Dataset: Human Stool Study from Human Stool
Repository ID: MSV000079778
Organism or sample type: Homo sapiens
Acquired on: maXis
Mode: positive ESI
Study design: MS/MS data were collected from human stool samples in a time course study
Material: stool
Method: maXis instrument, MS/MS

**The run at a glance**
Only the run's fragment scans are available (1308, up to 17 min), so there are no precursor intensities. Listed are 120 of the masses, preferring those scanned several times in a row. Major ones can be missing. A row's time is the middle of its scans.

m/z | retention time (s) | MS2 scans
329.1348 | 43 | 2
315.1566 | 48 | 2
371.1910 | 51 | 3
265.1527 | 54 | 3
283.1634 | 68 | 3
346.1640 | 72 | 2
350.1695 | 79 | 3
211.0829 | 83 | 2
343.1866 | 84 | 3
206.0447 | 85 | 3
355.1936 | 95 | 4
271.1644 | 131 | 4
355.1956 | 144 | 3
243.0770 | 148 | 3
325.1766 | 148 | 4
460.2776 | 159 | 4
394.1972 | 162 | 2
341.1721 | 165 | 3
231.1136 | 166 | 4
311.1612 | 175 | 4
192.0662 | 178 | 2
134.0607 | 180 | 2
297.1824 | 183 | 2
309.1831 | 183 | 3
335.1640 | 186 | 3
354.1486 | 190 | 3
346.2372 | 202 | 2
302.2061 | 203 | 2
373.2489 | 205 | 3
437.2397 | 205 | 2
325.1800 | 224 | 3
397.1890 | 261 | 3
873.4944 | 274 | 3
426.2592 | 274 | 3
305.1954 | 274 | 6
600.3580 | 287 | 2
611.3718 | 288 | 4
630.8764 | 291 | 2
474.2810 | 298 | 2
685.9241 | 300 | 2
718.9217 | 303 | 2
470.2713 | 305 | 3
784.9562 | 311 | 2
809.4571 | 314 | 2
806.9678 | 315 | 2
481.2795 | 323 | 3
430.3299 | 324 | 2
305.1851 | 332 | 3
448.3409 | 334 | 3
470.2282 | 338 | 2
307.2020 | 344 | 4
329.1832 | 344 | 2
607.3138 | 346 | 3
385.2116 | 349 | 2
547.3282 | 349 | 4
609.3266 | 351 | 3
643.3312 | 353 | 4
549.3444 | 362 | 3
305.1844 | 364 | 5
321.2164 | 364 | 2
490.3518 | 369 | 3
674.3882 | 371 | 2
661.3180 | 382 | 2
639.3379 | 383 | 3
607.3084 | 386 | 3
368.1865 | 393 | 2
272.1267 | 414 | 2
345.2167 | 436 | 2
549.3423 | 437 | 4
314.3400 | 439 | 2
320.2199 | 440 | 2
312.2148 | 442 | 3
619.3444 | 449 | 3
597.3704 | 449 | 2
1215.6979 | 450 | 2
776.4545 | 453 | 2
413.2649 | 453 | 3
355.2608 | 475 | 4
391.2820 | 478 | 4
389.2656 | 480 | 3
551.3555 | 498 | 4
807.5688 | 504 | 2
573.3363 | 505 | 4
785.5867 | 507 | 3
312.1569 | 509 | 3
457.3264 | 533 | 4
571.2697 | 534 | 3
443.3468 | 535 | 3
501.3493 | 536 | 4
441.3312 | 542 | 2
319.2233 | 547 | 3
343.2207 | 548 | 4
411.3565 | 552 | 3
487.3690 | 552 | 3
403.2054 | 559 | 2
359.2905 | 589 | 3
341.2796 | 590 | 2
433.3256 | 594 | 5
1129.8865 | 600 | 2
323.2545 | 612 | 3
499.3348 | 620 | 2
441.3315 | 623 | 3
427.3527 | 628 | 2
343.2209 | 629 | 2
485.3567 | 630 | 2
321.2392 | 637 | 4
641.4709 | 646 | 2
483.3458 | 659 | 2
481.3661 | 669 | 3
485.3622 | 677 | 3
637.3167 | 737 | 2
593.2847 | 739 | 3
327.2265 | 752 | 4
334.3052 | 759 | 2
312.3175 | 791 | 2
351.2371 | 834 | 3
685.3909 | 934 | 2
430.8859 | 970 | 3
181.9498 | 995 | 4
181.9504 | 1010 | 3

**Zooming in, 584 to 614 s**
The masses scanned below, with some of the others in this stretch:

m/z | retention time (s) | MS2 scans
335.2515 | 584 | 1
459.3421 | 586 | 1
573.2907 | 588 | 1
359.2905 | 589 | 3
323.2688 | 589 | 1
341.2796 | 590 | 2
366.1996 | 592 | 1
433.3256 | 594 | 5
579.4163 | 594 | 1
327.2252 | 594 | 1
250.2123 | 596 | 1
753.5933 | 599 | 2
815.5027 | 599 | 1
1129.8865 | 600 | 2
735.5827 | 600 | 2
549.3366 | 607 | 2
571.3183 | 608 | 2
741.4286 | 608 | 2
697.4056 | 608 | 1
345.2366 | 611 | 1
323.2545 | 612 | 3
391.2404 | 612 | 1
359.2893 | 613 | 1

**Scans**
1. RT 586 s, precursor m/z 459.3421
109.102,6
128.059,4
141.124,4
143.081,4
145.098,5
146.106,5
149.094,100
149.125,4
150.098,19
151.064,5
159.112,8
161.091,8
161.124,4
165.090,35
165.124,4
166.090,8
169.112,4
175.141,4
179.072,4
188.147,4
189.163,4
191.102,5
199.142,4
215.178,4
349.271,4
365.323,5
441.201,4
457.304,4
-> Best ion formula, uncertain: C29H47O4+. This scan alone may not settle the call.
Fragment ions:
  109.102 C8H13+
  149.094 C10H13O+
  165.090 C10H13O2+
  189.163 C14H21+
  215.178 C16H23+
  349.271 C22H37O3+

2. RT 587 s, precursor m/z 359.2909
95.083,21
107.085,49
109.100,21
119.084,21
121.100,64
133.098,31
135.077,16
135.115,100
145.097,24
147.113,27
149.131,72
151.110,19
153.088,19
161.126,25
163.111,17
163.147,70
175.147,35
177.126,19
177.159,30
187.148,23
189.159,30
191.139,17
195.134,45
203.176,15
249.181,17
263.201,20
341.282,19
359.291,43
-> [M+H-H2O]+ of C24H40O3; a weak lead is Lithocholic acid, CC(CCC(=O)O)C1CCC2C3CCC4CC(O)CCC4(C)C3CCC12C or something close to it. Class: Steroids and steroid derivatives.
Fragment ions:
  107.085 C8H11+
  109.100 C8H13+
  119.084 C9H11+
  121.100 C9H13+
  135.115 C10H15+
  149.131 C11H17+
  151.110 C10H15O+
  163.111 C11H15O+
  163.147 C12H19+
  175.147 C13H19+
  177.126 C12H17O+
  187.148 C14H19+
  341.282 C24H37O+ loss of H2O
  359.291 C24H39O2+ precursor
Chance of each structure for C24H40O3 [M+H-H2O]+:
  Lithocholic acid, CC(CCC(=O)O)C1CCC2C3CCC4CC(O)CCC4(C)C3CCC12C (47%)
  CC(CCC(=O)O)C1CCC2C3CCC4CCCC(O)C4(C)C3CCC12C (4%)
  CC(CCC1CCC2C3CCC4CC(O)CCC4(C)C3CCC12C)C(=O)O (3%)
  something else (46%)

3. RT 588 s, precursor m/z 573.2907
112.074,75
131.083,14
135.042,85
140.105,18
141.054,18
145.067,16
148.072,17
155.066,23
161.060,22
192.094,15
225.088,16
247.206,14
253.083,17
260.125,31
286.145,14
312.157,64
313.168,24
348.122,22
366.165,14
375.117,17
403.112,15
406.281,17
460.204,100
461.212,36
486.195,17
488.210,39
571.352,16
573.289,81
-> Best ion formula, uncertain: C34H41N2O6+.

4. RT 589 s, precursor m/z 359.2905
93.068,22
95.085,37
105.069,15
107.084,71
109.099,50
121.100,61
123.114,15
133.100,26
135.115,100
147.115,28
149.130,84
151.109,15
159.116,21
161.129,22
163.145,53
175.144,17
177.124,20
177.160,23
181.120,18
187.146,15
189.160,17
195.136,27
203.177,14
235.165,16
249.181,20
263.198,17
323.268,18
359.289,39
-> The ion is C24H39O2+. This scan alone may not settle the call.

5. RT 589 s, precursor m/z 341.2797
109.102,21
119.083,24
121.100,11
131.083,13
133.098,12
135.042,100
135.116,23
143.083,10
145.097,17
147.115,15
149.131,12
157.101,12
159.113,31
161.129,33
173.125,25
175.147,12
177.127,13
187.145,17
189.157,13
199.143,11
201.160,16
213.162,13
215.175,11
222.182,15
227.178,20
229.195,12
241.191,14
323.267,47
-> Best ion formula, uncertain: C24H37O+. This scan alone may not settle the call. Much of the strong signal is not assigned to this ion.

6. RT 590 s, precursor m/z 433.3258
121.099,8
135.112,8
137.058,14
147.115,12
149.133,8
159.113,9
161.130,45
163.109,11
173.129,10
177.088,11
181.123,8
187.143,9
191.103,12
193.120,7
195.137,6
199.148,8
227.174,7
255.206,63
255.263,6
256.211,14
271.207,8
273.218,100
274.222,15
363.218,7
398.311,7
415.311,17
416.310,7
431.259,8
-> The ion is C27H45O4+. This scan alone may not settle the call. Much of the strong signal is not assigned to this ion.

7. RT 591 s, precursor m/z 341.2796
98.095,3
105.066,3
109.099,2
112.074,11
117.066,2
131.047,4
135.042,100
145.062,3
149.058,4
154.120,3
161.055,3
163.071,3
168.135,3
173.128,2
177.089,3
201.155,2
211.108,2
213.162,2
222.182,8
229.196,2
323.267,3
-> Best ion formula, uncertain: C24H37O+. This scan alone may not settle the call. Much of the strong signal is not assigned to this ion.

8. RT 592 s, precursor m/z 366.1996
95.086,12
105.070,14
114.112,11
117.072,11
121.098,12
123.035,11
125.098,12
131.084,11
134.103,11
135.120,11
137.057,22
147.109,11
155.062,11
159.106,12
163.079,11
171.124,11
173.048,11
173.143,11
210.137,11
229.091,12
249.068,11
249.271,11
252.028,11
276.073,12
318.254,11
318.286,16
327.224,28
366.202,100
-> Best ion formula, uncertain: C21H29NNaO3+. Another ion of the same compound would help confirm this. Much of the strong signal is not assigned to this ion.

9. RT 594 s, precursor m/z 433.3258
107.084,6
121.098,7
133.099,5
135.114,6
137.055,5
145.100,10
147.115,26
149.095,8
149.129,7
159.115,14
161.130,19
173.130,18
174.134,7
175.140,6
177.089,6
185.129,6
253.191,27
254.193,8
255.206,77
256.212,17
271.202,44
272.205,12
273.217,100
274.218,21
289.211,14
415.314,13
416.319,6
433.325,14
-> C27H45O4+; most likely C27H44O4 as [M+H]+. No structure assigned. This scan alone may not settle the call.
Fragment ions:
  107.084 C8H11+
  145.100 C11H13+
  147.115 C11H15+
  149.095 C10H13O+
  159.115 C12H15+
  173.130 C13H17+
  177.089 C11H13O2+
  271.202 C19H27O+
  273.217 C19H29O+
  433.325 C27H45O4+ precursor
Chance of each structure for C27H44O4 [M+H]+:
  Gitogenin, CC1CCC2(OC1)OC1CC3C4CCC5CC(O)C(O)CC5(C)C4CCC3(C)C1C2C (32%)
  Rockogenin, CC1CCC2(OC1)OC1CC3C4CCC5CC(O)CCC5(C)C4CC(O)C3(C)C1C2C (5%)
  Chlorogenin, CC1CCC2(OC1)OC1CC3C4CC(O)C5CC(O)CCC5(C)C4CCC3(C)C1C2C (4%)
  5beta-spirostan-1beta,3alpha-diol, CC1CCC2(OC1)OC1CC3C4CCC5CC(O)CC(O)C5(C)C4CCC3(C)C1C2C (3%)
  something else (56%)

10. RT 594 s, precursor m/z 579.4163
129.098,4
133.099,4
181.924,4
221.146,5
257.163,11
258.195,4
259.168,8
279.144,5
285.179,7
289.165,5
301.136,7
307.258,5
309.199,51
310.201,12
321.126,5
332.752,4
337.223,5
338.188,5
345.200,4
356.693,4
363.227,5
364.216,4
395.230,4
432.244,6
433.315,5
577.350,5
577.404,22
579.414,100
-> Unknown.

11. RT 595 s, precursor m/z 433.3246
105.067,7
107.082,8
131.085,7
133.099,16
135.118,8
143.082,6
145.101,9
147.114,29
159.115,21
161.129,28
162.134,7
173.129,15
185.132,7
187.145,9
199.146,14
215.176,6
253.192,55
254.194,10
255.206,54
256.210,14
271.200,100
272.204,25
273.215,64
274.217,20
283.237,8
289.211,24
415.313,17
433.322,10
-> Precursor loses H2O to 415.313. By mass alone: 145.101 C11H13+, 131.085 C10H11+.

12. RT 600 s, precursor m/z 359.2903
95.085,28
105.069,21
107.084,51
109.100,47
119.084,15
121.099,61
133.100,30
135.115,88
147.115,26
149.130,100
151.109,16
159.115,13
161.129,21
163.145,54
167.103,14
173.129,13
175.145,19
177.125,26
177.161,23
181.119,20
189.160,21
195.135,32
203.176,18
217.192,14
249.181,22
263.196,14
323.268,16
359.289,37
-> The ion is C24H39O2+. This scan alone may not settle the call. Much of the strong signal is not assigned to this ion.

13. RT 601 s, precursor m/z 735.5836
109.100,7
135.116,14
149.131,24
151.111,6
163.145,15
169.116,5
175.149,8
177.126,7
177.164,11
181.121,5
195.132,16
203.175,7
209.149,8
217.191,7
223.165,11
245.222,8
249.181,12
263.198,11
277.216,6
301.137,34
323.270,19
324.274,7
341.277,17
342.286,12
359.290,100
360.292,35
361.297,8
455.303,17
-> Best ion formula, uncertain: C48H79O5+. This scan alone may not settle the call.
Fragment ions:
  109.100 C8H13+
  135.116 C10H15+
  149.131 C11H17+
  151.111 C10H15O+
  177.126 C12H17O+
  177.164 C13H21+
  181.121 C11H17O2+
  263.198 C17H27O2+
  323.270 C24H35+
  359.290 C24H39O2+

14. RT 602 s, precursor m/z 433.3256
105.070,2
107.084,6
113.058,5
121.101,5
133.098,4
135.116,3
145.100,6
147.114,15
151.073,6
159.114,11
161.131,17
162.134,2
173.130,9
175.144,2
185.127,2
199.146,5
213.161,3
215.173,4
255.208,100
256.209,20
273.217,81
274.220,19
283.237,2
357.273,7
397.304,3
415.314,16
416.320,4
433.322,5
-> Best ion formula, uncertain: C27H45O4+. This scan alone may not settle the call. Much of the strong signal is not assigned to this ion.

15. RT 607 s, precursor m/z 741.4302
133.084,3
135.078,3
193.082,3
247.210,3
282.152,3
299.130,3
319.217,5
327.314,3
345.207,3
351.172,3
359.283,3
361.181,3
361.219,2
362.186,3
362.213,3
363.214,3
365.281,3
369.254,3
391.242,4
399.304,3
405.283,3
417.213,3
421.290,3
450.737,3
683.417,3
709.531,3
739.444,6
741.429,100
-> Best ion formula, uncertain: C37H66NaO13+. Another ion of the same compound would help confirm this.

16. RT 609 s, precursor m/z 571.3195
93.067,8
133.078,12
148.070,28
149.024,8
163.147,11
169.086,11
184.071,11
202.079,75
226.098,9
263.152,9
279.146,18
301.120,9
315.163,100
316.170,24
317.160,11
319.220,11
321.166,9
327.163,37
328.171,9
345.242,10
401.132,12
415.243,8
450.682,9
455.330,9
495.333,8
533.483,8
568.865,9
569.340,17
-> By mass alone: 163.147 C12H19+.

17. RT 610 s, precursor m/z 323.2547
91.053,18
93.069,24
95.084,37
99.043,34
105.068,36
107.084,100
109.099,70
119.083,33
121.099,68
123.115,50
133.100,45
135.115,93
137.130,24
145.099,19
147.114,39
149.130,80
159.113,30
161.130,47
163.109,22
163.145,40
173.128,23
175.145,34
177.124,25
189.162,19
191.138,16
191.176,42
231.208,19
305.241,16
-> Best ion formula, uncertain: C20H35O3+. This scan alone may not settle the call. Much of the strong signal is not assigned to this ion.

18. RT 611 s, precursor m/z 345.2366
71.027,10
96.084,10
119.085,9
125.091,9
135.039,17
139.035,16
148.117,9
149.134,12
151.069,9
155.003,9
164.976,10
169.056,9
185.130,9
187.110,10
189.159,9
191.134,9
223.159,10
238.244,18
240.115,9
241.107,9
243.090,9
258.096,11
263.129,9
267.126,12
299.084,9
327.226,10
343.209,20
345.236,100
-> The ion is C20H34NaO3+. Another ion of the same compound would help confirm this.

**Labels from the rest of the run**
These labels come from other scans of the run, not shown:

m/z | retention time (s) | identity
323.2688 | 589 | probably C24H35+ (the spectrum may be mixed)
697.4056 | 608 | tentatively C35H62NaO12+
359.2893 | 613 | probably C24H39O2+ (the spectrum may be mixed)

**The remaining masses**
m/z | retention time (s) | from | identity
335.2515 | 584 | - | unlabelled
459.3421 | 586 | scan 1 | tentatively C29H47O4+
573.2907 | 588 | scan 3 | tentatively C34H41N2O6+
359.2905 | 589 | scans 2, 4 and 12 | tentatively Lithocholic acid or an isomer, C24H40O3 [M+H-H2O]+
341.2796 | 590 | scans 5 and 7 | tentatively C24H37O+ (the spectrum may be mixed)
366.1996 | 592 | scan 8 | tentatively C21H29NNaO3+ (the spectrum may be mixed)
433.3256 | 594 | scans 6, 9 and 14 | probably C27H44O4 [M+H]+
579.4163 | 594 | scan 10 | unlabelled
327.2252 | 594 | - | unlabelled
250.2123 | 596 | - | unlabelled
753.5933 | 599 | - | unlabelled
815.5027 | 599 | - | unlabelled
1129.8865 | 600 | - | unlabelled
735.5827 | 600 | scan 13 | tentatively C48H79O5+
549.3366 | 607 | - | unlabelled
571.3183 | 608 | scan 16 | unlabelled
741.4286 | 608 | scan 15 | tentatively C37H66NaO13+
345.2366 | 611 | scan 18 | probably C20H34NaO3+
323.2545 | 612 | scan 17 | tentatively C20H35O3+ (the spectrum may be mixed)
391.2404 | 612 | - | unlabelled